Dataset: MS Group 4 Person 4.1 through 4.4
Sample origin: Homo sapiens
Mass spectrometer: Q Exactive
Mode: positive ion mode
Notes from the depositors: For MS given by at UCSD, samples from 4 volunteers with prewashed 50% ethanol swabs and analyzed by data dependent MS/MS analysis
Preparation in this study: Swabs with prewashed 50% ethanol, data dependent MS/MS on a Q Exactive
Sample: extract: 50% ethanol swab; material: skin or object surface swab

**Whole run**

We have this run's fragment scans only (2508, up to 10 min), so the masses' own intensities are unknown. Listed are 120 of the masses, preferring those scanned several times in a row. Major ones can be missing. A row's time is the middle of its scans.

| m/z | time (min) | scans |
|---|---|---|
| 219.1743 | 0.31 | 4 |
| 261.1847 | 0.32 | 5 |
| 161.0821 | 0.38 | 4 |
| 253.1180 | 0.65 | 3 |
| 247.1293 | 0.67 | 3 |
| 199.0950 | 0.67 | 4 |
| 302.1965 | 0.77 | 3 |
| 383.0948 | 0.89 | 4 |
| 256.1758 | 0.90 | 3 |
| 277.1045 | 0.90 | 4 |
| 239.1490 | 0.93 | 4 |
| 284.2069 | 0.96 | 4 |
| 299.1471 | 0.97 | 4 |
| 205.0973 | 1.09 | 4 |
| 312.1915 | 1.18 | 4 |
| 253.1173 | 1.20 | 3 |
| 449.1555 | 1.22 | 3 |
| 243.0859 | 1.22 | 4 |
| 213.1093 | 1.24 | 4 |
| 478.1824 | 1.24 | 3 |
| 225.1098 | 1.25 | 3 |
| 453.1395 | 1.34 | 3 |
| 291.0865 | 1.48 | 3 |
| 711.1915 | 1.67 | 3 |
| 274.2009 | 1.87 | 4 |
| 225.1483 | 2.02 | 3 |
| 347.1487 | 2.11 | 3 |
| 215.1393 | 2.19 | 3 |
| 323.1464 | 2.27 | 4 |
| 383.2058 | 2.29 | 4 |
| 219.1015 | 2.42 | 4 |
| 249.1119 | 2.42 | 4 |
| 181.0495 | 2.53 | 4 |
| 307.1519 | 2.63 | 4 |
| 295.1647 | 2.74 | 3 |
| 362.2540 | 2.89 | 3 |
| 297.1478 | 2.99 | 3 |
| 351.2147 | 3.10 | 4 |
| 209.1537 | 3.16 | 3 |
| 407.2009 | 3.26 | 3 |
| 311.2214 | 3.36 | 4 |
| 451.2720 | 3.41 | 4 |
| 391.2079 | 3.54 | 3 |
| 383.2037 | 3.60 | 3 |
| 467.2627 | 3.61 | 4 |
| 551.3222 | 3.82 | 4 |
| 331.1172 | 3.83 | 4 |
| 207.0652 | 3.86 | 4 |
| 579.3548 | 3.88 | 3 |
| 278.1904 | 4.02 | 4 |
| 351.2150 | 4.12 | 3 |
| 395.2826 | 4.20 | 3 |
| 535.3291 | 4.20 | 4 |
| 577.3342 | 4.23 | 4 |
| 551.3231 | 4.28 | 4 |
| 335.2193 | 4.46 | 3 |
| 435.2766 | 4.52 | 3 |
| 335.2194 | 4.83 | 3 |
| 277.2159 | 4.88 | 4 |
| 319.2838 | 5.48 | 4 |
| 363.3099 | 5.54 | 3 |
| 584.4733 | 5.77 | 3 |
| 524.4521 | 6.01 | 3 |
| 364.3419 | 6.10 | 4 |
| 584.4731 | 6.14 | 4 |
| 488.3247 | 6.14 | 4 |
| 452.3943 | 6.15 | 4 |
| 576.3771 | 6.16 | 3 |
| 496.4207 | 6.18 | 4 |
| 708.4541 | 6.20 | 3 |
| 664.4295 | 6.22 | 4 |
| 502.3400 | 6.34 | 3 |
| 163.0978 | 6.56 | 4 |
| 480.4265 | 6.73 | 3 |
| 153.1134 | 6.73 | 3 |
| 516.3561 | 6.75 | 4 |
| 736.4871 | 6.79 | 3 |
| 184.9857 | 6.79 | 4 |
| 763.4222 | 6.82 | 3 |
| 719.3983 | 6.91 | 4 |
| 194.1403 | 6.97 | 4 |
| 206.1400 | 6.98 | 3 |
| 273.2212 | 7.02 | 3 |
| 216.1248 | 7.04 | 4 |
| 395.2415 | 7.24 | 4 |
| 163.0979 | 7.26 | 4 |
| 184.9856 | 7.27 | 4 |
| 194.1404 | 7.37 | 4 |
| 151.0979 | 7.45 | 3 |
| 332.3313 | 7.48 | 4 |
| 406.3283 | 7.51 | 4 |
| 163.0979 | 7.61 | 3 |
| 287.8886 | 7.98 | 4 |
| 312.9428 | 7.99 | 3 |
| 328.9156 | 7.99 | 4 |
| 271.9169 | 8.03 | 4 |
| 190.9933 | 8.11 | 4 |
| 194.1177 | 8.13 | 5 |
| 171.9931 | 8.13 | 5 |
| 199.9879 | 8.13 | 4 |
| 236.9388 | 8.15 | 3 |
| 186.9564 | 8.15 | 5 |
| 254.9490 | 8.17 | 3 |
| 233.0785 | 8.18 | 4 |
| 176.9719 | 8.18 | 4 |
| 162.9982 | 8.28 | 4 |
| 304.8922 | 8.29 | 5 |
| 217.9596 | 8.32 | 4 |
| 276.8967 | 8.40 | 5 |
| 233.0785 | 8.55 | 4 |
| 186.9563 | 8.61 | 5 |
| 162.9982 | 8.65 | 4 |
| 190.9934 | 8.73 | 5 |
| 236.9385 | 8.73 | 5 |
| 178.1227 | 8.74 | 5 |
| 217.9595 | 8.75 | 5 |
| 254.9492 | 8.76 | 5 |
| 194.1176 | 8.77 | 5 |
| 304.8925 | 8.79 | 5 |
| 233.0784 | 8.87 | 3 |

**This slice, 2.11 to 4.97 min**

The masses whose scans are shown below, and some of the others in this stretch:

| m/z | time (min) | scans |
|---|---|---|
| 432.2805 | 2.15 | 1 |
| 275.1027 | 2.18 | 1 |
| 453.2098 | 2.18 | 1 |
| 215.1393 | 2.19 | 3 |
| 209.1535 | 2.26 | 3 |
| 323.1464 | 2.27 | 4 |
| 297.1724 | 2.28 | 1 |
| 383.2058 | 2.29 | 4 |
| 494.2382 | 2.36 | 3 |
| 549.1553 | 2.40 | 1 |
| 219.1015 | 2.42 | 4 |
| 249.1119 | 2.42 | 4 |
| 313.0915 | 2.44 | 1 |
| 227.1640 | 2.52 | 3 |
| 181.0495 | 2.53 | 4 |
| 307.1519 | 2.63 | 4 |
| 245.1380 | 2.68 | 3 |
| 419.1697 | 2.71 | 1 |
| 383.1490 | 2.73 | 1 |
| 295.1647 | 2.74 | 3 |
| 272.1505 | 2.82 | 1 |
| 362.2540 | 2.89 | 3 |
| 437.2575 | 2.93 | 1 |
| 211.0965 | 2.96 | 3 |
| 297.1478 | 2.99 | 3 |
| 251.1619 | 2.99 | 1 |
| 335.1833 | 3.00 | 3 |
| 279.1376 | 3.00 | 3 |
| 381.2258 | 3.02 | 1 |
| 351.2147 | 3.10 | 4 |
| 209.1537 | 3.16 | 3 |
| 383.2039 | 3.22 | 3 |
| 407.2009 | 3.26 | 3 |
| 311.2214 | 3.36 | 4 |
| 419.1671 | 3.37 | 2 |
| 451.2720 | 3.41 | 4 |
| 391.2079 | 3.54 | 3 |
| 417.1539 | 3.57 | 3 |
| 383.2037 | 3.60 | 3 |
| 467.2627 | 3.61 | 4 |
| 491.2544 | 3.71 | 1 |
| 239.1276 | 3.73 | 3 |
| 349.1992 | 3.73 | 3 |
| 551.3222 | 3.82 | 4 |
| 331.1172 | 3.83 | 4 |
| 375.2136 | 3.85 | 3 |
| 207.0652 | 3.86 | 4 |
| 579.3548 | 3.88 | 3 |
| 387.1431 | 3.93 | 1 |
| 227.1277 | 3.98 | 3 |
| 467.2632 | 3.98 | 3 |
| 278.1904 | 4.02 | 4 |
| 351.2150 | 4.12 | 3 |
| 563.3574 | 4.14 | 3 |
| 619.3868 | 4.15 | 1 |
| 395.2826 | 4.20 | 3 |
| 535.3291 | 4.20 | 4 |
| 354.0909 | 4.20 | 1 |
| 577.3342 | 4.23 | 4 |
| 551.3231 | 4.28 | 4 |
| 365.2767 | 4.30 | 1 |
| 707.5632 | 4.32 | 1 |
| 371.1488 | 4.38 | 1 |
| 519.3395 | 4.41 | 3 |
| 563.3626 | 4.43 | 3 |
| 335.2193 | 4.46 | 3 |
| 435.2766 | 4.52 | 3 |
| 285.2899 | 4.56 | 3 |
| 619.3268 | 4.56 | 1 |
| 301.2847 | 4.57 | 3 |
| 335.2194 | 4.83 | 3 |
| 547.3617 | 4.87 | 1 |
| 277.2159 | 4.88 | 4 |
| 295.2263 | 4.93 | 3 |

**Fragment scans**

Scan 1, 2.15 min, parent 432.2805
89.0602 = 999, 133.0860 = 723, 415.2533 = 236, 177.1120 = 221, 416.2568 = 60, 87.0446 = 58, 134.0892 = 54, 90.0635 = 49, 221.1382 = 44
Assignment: [M+NH4]+ of C18H38O10, probably Nonaethylene glycol, OCCOCCOCCOCCOCCOCCOCCOCCOCCO. (p = 0.88).
Chance of each structure for C18H38O10 [M+NH4]+: 0.88 Nonaethylene glycol, OCCOCCOCCOCCOCCOCCOCCOCCOCCO; 0.12 none of these
Fragment ions: 87.0446 C4H7O2+; 89.0602 C4H9O2+; 133.0860 C6H13O3+; 177.1120 C8H17O4+; 221.1382 C10H21O5+; 415.2533 C18H39O10+ loss of NH3

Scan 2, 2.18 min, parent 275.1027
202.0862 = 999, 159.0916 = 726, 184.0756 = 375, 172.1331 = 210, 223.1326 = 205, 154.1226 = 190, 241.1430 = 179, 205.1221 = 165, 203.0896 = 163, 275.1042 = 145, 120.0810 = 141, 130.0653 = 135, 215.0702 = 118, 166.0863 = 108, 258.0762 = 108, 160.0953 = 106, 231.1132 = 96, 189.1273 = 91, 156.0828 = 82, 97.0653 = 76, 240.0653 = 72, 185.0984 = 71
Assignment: Precursor loses NH3 to 258.0762. Ranked ion formulas (unconfirmed): C14H15N2O4+, score 0.89. If right, neutral C14H14N2O4, [M+H]+. If C14H15N2O4+: assigned ions: 258.0762 C14H12NO4+, 240.0653 C14H10NO3+, 231.1132 C13H15N2O2+, 215.0702 C13H11O3+, 202.0862 C12H12NO2+, 184.0756 C12H10NO+, 166.0863 C9H12NO2+, 159.0916 C10H11N2+, 130.0653 C9H8N+, 120.0810 C8H10N+, 97.0653 C6H9O+.

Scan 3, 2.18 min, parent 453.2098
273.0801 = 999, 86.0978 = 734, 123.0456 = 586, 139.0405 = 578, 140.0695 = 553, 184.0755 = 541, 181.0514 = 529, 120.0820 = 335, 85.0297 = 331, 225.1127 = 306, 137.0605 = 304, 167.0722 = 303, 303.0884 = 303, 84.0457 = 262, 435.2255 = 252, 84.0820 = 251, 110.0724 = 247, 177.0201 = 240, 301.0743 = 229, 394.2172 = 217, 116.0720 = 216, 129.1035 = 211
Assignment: Appears at about the same time as scan 1, and together they fit one molecule, C18H38O10, as [M+NH4]+ there and [M+K]+ here. From this scan alone: Precursor loses C12H20O10 to 129.1035. Small ions: 137.0605 C8H9O2+.

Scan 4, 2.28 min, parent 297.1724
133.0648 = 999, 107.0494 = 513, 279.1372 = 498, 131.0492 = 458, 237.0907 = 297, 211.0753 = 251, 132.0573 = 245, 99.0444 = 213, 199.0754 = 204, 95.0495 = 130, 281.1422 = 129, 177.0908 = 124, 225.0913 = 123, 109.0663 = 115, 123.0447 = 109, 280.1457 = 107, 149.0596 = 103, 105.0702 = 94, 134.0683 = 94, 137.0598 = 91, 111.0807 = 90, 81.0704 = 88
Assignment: Precursor loses NH3 to 280.1457. Small ions: 111.0807 C7H11O+, 107.0494 C7H7O+, 105.0702 C8H9+, 95.0495 C6H7O+, 81.0704 C6H9+.

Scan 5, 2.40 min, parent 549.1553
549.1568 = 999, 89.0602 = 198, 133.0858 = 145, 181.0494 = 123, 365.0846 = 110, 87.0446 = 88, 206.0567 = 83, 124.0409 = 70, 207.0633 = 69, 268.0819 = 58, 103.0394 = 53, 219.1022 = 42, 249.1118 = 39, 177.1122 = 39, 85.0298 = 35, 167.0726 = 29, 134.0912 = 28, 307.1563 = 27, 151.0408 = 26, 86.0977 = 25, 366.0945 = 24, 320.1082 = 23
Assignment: Small ions: 103.0394 C4H7O3+, 89.0602 C4H9O2+, 87.0446 C4H7O2+. Commonly read as 89.0602 (polyethylene glycol unit), though other structures fit.

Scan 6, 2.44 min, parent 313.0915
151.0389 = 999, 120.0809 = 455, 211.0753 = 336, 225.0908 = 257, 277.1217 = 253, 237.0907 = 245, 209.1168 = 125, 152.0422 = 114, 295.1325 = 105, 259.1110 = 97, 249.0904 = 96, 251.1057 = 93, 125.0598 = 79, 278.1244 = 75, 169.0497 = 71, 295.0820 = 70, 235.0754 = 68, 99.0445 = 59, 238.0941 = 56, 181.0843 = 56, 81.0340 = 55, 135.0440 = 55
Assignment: Precursor loses C6H10O5 to 151.0389. Small ions: 125.0598 C7H9O2+, 120.0809 C8H10N+, 99.0445 C5H7O2+, 81.0340 C5H5O+. Commonly read as 120.0809 (phenylalanine immonium), though other structures fit.

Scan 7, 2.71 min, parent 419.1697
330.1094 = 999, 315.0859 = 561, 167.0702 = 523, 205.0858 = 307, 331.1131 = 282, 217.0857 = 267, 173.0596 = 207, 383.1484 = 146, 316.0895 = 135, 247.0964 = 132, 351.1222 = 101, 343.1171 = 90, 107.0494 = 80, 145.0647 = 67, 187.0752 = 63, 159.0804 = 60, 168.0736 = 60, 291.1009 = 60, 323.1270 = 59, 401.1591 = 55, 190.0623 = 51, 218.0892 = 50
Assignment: [M+H]+ of C22H26O8; probably syringaresinol, COc1cc(C2OCC3C(c4cc(OC)c(O)c(OC)c4)OCC23)cc(OC)c1O or a near isomer. (p = 0.80).
Chance of each structure for C22H26O8 [M+H]+: 0.41 syringaresinol, COc1cc(C2OCC3C(c4cc(OC)c(O)c(OC)c4)OCC23)cc(OC)c1O; 0.59 none of these
Fragment ions: 107.0494 C7H7O+; 145.0647 C10H9O+; 159.0804 C11H11O+; 167.0702 C9H11O3+; 173.0596 C11H9O2+; 187.0752 C12H11O2+; 205.0858 C12H13O3+; 217.0857 C13H13O3+; 247.0964 C14H15O4+; 291.1009 C19H15O3+; 315.0859 C17H15O6+; 323.1270 C20H19O4+; 330.1094 C18H18O6+•; 343.1171 C19H19O6+ loss of C3H8O2; 351.1222 C21H19O5+; 383.1484 C22H23O6+ loss of 2 H2O; 401.1591 C22H25O7+ loss of H2O

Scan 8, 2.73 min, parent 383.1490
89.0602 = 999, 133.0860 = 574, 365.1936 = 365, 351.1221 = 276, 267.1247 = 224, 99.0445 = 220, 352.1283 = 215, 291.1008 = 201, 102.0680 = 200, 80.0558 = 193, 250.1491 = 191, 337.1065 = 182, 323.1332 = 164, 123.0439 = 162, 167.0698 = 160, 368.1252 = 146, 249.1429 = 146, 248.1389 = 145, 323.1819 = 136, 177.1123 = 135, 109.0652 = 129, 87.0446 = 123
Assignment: Appears at about the same time as scan 7, and together they fit one molecule, C22H26O8, as [M+H]+ there and [M+H-2H2O]+ here. The ion is then C22H23O6+.
Fragment ions: 87.0446 C4H7O2+; 99.0445 C5H7O2+; 109.0652 C7H9O+; 123.0439 C7H7O2+; 167.0698 C9H11O3+; 291.1008 C19H15O3+ loss of C3H8O3; 337.1065 C20H17O5+ loss of C2H6O; 351.1221 C21H19O5+ loss of CH4O; 368.1252 C21H20O6+•

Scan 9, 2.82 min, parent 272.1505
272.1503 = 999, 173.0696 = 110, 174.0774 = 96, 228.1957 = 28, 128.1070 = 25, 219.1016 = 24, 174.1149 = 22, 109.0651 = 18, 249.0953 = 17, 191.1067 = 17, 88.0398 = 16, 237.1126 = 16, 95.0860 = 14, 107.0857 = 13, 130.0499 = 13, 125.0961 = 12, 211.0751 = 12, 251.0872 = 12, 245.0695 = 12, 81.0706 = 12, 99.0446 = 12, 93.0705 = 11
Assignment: Tentatively 1,N6-4-Oxo-(2E)-nonenal-adenine, CCCCCC(=O)Cc1cnc2c3[nH]cnc3ncn12 (C14H17N5O, [M+H]+). (p = 0.65).
Chance of each structure for C14H17N5O [M+H]+: 0.65 1,N6-4-Oxo-(2E)-nonenal-adenine, CCCCCC(=O)Cc1cnc2c3[nH]cnc3ncn12; 0.35 none of these
Fragment ions: 81.0706 C6H9+; 93.0705 C7H9+; 95.0860 C7H11+; 107.0857 C8H11+; 109.0651 C7H9O+; 125.0961 C8H13O+; 128.1070 C7H14NO+; 173.0696 C8H7N5+•; 174.0774 C8H8N5+ loss of C6H10O; 174.1149 C11H14N2+•; 211.0751 C12H9N3O+•; 237.1126 C14H13N4+ loss of H2O + NH3; 272.1503 C14H18N5O+ precursor

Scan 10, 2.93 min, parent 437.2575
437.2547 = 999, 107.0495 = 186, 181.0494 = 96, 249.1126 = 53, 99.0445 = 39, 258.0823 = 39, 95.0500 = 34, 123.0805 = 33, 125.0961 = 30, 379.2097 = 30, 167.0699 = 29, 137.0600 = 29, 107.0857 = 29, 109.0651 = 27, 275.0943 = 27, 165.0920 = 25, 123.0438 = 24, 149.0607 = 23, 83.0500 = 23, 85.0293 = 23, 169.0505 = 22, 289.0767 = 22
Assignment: Small ions: 125.0961 C8H13O+, 123.0805 C8H11O+, 109.0651 C7H9O+, 107.0857 C8H11+, 107.0495 C7H7O+, 99.0445 C5H7O2+, 95.0500 C6H7O+, 85.0293 C4H5O2+.

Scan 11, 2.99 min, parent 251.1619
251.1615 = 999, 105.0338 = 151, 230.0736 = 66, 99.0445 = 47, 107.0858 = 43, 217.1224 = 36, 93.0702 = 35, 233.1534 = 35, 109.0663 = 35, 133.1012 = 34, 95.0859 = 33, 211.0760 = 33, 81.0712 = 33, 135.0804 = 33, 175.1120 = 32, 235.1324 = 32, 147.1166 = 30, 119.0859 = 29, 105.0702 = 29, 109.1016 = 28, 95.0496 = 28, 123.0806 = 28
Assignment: Small ions: 109.1016 C8H13+, 99.0445 C5H7O2+, 95.0859 C7H11+.

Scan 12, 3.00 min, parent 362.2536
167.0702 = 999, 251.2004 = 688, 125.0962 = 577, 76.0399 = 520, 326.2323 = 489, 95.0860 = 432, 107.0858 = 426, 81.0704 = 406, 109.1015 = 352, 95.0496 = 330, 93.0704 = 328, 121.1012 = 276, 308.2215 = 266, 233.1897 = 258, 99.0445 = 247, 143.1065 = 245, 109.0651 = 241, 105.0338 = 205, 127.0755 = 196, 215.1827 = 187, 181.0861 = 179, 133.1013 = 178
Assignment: Likely formula C18H35NO6 ([M+H]+, ion C18H36NO6+). This scan alone may not settle the call. (p = 0.92).
Chance of each structure for C18H35NO6 [M+H]+: 0.15 O=C(O)CNC(=O)CCCCCCCC(O)C(O)CCCCCCO (in silico); 0.85 none of these
Fragment ions: 76.0399 C2H6NO2+; 81.0704 C6H9+; 93.0704 C7H9+; 95.0496 C6H7O+; 95.0860 C7H11+; 99.0445 C5H7O2+; 105.0338 C7H5O+; 107.0858 C8H11+; 109.0651 C7H9O+; 109.1015 C8H13+; 121.1012 C9H13+; 125.0962 C8H13O+; 127.0755 C7H11O2+; 133.1013 C10H13+; 143.1065 C8H15O2+; 167.0702 C9H11O3+; 181.0861 C10H13O3+; 233.1897 C16H25O+; 251.2004 C16H27O2+; 308.2215 C18H30NO3+ loss of 3 H2O; 326.2323 C18H32NO4+ loss of 2 H2O

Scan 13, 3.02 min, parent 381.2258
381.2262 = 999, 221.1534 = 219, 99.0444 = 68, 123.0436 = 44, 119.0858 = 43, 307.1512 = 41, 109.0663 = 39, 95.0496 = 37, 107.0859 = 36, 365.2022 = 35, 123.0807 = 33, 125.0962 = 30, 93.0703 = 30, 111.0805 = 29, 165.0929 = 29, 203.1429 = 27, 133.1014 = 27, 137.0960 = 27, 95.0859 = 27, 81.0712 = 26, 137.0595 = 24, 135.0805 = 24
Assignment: Best ion formula, uncertain: C21H33O6+. (p = 0.74).
Fragment ions: 93.0703 C7H9+; 95.0496 C6H7O+; 95.0859 C7H11+; 99.0444 C5H7O2+; 107.0859 C8H11+; 111.0805 C7H11O+; 119.0858 C9H11+; 123.0436 C7H7O2+; 123.0807 C8H11O+; 125.0962 C8H13O+; 133.1014 C10H13+; 135.0805 C9H11O+; 137.0595 C8H9O2+; 137.0960 C9H13O+; 203.1429 C14H19O+; 221.1534 C14H21O2+; 381.2262 C21H33O6+ precursor

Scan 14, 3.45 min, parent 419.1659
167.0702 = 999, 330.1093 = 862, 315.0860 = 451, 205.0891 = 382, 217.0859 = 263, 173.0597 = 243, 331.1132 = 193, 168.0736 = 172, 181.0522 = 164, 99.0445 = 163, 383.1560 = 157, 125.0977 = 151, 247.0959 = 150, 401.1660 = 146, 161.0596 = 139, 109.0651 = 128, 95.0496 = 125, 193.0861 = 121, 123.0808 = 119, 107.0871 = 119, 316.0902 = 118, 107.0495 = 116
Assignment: Small ions: 123.0808 C8H11O+, 109.0651 C7H9O+, 107.0495 C7H7O+, 99.0445 C5H7O2+, 95.0496 C6H7O+.

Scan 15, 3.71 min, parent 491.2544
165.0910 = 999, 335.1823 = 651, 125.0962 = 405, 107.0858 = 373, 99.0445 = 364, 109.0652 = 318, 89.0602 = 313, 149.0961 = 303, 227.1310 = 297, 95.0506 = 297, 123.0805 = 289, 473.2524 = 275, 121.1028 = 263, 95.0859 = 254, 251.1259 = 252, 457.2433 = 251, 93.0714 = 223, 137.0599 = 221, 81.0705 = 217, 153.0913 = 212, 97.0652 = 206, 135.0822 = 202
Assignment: Small ions: 149.0961 C10H13O+, 125.0962 C8H13O+, 123.0805 C8H11O+, 109.0652 C7H9O+, 107.0858 C8H11+, 99.0445 C5H7O2+, 97.0652 C6H9O+, 95.0859 C7H11+, 89.0602 C4H9O2+, 81.0705 C6H9+. Commonly read as 89.0602 (polyethylene glycol unit), though other structures fit.

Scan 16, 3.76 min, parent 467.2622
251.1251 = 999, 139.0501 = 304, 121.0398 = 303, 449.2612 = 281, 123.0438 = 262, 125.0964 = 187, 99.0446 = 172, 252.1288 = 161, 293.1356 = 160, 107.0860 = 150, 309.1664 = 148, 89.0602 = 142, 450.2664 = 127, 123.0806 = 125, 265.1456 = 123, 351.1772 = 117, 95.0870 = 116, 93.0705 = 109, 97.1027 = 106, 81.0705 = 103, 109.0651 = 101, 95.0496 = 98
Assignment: Small ions: 139.0501 C6H7N2O2+, 125.0964 C8H13O+, 123.0806 C8H11O+, 109.0651 C7H9O+, 107.0860 C8H11+, 99.0446 C5H7O2+, 95.0496 C6H7O+, 93.0705 C7H9+, 89.0602 C4H9O2+, 81.0705 C6H9+. Ranked ion formulas (unconfirmed): C21H35N6O6+, score 0.14.

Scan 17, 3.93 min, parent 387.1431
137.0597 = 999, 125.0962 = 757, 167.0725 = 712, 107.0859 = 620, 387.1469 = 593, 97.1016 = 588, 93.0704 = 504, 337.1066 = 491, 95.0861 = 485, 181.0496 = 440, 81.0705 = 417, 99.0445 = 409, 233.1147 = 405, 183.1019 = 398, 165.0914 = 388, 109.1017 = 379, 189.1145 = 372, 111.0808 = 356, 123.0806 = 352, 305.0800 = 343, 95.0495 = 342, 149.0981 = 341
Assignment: Small ions: 125.0962 C8H13O+, 123.0806 C8H11O+, 111.0808 C7H11O+, 109.1017 C8H13+, 107.0859 C8H11+, 99.0445 C5H7O2+, 97.1016 C7H13+, 95.0861 C7H11+, 95.0495 C6H7O+, 93.0704 C7H9+, 81.0705 C6H9+.

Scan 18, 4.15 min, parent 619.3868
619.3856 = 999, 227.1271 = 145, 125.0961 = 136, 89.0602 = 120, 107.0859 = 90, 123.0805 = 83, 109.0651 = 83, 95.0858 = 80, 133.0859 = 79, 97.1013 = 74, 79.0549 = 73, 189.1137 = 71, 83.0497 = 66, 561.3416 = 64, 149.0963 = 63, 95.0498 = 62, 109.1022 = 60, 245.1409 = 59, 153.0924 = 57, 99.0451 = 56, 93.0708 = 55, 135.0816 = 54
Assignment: Small ions: 149.0963 C10H13O+, 133.0859 C6H13O3+, 125.0961 C8H13O+, 123.0805 C8H11O+, 109.0651 C7H9O+, 107.0859 C8H11+, 97.1013 C7H13+, 95.0858 C7H11+, 95.0498 C6H7O+, 89.0602 C4H9O2+, 83.0497 C5H7O+, 79.0549 C6H7+. Commonly read as 133.0859 (polyethylene glycol unit), 89.0602 (polyethylene glycol unit), though other structures fit.

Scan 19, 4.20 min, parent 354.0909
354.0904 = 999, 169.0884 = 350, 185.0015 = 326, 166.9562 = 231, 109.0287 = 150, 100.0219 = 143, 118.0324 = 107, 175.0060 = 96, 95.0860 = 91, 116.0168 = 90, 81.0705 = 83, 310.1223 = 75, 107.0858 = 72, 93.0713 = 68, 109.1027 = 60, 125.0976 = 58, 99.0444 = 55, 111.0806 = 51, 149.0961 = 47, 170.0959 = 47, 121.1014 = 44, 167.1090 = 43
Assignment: Likely formula C18H15N3O3S ([M+H]+, ion C18H16N3O3S+). (p = 0.76).
Chance of each structure for C18H15N3O3S [M+H]+: 0.13 4-[(4-anilinophenyl)diazenyl]benzenesulfonic acid, O=S(=O)(O)c1ccc(N=Nc2ccc(Nc3ccccc3)cc2)cc1; 0.12 3-[(4-anilinophenyl)diazenyl]benzene-1-sulfonic acid, O=S(=O)(O)c1cccc(N=Nc2ccc(Nc3ccccc3)cc2)c1; 0.75 none of these
Fragment ions: 81.0705 C6H9+; 99.0444 C5H7O2+; 100.0219 C4H6NS+; 107.0858 C8H11+; 109.0287 C6H5O2+; 116.0168 C4H6NOS+; 118.0324 C4H8NOS+; 169.0884 C12H11N+•; 170.0959 C12H12N+; 185.0015 C6H5N2O3S+; 354.0904 C18H16N3O3S+ precursor

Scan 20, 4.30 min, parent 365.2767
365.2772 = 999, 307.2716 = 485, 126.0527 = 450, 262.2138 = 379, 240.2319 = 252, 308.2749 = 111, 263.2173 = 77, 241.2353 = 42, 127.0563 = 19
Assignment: [M+Na]+ of C19H38N2O3: Lauramidopropyl betaine, CCCCCCCCCCCC(=O)NCCC[N+](C)(C)CC(=O)[O-], or an isomer much like it. (p = 0.93). Likely class: Carboxylic acids and derivatives.
Fragment ions: 126.0527 C4H9NNaO2+; 240.2319 C15H30NO+; 262.2138 C15H29NNaO+; 307.2716 C17H36N2NaO+ loss of C2H2O2; 365.2772 C19H38N2NaO3+ precursor

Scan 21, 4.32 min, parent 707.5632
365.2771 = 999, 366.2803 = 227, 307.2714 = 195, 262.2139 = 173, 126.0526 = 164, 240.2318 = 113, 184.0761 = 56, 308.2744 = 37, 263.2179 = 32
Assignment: Comes out with scan 20, and together they fit one molecule, C19H38N2O3, as [M+Na]+ there and [2M+Na]+ here. The ion is then C38H76N4NaO6+.
Fragment ions: 126.0526 C4H9NNaO2+; 184.0761 C12H10NO+; 240.2318 C15H30NO+

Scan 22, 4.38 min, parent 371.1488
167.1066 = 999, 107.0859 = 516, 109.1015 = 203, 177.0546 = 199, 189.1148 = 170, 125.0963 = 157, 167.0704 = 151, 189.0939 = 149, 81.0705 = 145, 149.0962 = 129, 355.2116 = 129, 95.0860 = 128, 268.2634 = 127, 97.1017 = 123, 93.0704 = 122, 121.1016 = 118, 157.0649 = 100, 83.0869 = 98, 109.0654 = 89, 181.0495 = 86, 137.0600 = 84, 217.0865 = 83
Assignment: Ranked ion formulas (unconfirmed): C21H23O6+, score 0.80. If C21H23O6+: fragment formulas: 217.0865 C13H13O3+, 181.0495 C9H9O4+, 177.0546 C10H9O3+, 167.1066 C10H15O2+, 167.0704 C9H11O3+, 157.0649 C11H9O+, 149.0962 C10H13O+, 137.0600 C8H9O2+, 125.0963 C8H13O+, 121.1016 C9H13+, 109.1015 C8H13+, 109.0654 C7H9O+, 107.0859 C8H11+, 97.1017 C7H13+, 95.0860 C7H11+, 93.0704 C7H9+, 81.0705 C6H9+.

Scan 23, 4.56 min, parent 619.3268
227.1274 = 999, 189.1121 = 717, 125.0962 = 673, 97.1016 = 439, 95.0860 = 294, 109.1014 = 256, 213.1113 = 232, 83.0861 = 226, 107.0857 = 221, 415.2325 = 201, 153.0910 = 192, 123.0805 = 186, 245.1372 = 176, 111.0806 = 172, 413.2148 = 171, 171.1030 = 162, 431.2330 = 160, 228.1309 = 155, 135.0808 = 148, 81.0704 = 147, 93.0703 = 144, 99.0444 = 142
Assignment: Small ions: 135.0808 C9H11O+, 125.0962 C8H13O+, 123.0805 C8H11O+, 111.0806 C7H11O+, 109.1014 C8H13+, 107.0857 C8H11+, 99.0444 C5H7O2+, 97.1016 C7H13+, 95.0860 C7H11+, 93.0703 C7H9+, 83.0861 C6H11+, 81.0704 C6H9+.

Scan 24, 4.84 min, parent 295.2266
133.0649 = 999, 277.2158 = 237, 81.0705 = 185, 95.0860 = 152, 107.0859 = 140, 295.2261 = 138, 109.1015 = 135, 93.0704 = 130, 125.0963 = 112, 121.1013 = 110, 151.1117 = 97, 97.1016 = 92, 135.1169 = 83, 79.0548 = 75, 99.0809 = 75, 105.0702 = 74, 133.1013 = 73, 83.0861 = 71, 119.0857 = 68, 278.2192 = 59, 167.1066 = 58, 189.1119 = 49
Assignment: Ion formula C18H31O3+; adduct and structure open. (p = 1.00).
Fragment ions: 79.0548 C6H7+; 81.0705 C6H9+; 83.0861 C6H11+; 93.0704 C7H9+; 95.0860 C7H11+; 97.1016 C7H13+; 99.0809 C6H11O+; 105.0702 C8H9+; 107.0859 C8H11+; 109.1015 C8H13+; 119.0857 C9H11+; 121.1013 C9H13+; 125.0963 C8H13O+; 133.0649 C9H9O+; 133.1013 C10H13+; 135.1169 C10H15+; 151.1117 C10H15O+; 167.1066 C10H15O2+; 277.2158 C18H29O2+ loss of H2O; 295.2261 C18H31O3+ precursor

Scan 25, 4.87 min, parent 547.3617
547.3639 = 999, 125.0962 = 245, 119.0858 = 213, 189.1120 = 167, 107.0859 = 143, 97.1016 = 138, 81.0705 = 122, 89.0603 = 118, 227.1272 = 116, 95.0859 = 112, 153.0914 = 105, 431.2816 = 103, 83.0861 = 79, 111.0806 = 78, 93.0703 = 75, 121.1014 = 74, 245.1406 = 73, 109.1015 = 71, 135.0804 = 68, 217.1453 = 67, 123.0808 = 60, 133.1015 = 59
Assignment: The ion is best explained as C32H51O7+.
Fragment ions: 81.0705 C6H9+; 83.0861 C6H11+; 93.0703 C7H9+; 95.0859 C7H11+; 97.1016 C7H13+; 107.0859 C8H11+; 109.1015 C8H13+; 111.0806 C7H11O+; 119.0858 C9H11+; 121.1014 C9H13+; 123.0808 C8H11O+; 125.0962 C8H13O+; 133.1015 C10H13+; 135.0804 C9H11O+; 153.0914 C9H13O2+; 189.1120 C9H17O4+; 227.1272 C12H19O4+; 431.2816 C26H39O5+; 547.3639 C32H51O7+ precursor

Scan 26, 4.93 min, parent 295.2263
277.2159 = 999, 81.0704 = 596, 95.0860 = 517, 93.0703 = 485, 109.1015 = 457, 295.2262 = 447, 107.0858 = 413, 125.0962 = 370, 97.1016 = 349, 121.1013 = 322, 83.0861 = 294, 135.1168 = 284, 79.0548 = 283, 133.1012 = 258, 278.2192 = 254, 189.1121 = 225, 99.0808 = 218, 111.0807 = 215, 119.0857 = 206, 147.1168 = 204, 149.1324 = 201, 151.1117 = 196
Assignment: Ion formula C18H31O3+; adduct and structure open. (p = 1.00).
Fragment ions: 79.0548 C6H7+; 81.0704 C6H9+; 83.0861 C6H11+; 93.0703 C7H9+; 95.0860 C7H11+; 97.1016 C7H13+; 99.0808 C6H11O+; 107.0858 C8H11+; 109.1015 C8H13+; 111.0807 C7H11O+; 119.0857 C9H11+; 121.1013 C9H13+; 125.0962 C8H13O+; 133.1012 C10H13+; 135.1168 C10H15+; 147.1168 C11H15+; 149.1324 C11H17+; 151.1117 C10H15O+; 277.2159 C18H29O2+ loss of H2O; 295.2262 C18H31O3+ precursor

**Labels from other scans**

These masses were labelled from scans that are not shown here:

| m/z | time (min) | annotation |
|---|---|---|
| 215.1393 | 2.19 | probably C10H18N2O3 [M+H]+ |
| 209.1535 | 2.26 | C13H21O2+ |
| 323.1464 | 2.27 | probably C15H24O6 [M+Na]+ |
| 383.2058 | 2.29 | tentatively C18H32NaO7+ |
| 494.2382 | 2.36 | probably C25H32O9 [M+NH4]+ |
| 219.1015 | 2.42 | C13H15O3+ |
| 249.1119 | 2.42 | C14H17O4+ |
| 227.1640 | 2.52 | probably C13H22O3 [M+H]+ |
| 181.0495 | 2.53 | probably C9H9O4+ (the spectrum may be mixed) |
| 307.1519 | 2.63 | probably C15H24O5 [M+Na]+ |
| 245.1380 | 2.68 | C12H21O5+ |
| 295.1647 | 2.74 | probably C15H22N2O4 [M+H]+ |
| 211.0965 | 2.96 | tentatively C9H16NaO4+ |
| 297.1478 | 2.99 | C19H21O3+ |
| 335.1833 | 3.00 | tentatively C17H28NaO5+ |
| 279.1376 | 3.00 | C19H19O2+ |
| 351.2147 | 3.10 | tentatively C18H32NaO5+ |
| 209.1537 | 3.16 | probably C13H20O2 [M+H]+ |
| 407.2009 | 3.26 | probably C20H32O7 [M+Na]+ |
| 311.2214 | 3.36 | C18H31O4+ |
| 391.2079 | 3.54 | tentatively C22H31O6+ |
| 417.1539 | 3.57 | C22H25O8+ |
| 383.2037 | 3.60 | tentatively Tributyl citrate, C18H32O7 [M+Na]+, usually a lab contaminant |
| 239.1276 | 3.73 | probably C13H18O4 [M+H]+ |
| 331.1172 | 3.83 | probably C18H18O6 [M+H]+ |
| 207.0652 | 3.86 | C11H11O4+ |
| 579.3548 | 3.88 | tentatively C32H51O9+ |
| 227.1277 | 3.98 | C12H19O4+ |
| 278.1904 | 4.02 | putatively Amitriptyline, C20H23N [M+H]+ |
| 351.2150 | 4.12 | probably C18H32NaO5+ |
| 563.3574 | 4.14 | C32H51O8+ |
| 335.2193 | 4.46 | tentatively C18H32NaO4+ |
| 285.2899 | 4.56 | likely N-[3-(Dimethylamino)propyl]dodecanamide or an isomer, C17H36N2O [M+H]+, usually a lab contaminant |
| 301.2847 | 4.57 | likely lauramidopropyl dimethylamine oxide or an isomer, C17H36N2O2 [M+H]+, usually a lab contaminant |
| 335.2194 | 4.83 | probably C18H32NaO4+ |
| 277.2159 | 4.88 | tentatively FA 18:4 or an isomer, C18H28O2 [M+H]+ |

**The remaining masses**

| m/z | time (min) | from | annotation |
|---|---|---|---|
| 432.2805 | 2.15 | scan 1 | likely Nonaethylene glycol, C18H38O10 [M+NH4]+, usually a lab contaminant |
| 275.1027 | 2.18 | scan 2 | unknown |
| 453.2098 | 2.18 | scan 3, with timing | probably [M+K]+ of the molecule that gives 432.2805 (likely Nonaethylene glycol), usually a lab contaminant |
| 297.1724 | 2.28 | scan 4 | unknown |
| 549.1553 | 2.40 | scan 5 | unknown |
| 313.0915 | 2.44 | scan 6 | unknown |
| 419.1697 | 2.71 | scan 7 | likely syringaresinol or an isomer, C22H26O8 [M+H]+ |
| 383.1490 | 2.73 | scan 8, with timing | probably [M+H-2H2O]+ of the molecule that gives 419.1697 (likely syringaresinol or an isomer) |
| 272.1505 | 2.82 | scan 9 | tentatively 1,N6-4-Oxo-(2E)-nonenal-adenine, C14H17N5O [M+H]+ |
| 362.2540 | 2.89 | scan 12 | probably C18H35NO6 [M+H]+ |
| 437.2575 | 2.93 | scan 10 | unknown |
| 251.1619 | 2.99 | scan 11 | unknown |
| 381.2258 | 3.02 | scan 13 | tentatively C21H33O6+ |
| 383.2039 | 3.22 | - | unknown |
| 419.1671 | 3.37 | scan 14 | unknown |
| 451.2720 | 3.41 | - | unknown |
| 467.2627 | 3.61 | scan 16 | unknown |
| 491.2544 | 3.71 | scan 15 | unknown |
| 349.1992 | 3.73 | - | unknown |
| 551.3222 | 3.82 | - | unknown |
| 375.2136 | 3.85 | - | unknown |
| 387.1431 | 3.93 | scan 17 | unknown |
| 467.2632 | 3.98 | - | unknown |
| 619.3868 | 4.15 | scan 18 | unknown |
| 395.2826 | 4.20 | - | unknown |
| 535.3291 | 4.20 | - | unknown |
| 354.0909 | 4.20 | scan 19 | probably C18H15N3O3S [M+H]+ |
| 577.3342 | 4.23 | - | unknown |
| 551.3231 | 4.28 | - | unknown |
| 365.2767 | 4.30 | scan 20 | Lauramidopropyl betaine or an isomer, C19H38N2O3 [M+Na]+, usually a lab contaminant |
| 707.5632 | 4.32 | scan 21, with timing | probably [2M+Na]+ of the molecule that gives 365.2767 (Lauramidopropyl betaine or an isomer), usually a lab contaminant |
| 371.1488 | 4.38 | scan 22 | unknown |
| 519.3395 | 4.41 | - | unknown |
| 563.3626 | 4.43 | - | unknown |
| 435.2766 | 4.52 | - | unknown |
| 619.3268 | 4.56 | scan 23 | unknown |
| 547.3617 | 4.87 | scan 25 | C32H51O7+ |
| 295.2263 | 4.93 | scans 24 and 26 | C18H31O3+ |

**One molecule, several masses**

- At 2.15 min, 2 masses probably come from one molecule, likely Nonaethylene glycol (C18H38O10), usually a lab contaminant: 432.2805 [M+NH4]+ and 453.2098 [M+K]+.
- At 2.71 min, 2 masses probably come from one molecule, likely syringaresinol or an isomer (C22H26O8): 419.1697 [M+H]+ and 383.1490 [M+H-2H2O]+.
- At 4.30 min, 2 masses probably come from one molecule, Lauramidopropyl betaine or an isomer (C19H38N2O3), usually a lab contaminant: 365.2767 [M+Na]+ and 707.5632 [2M+Na]+.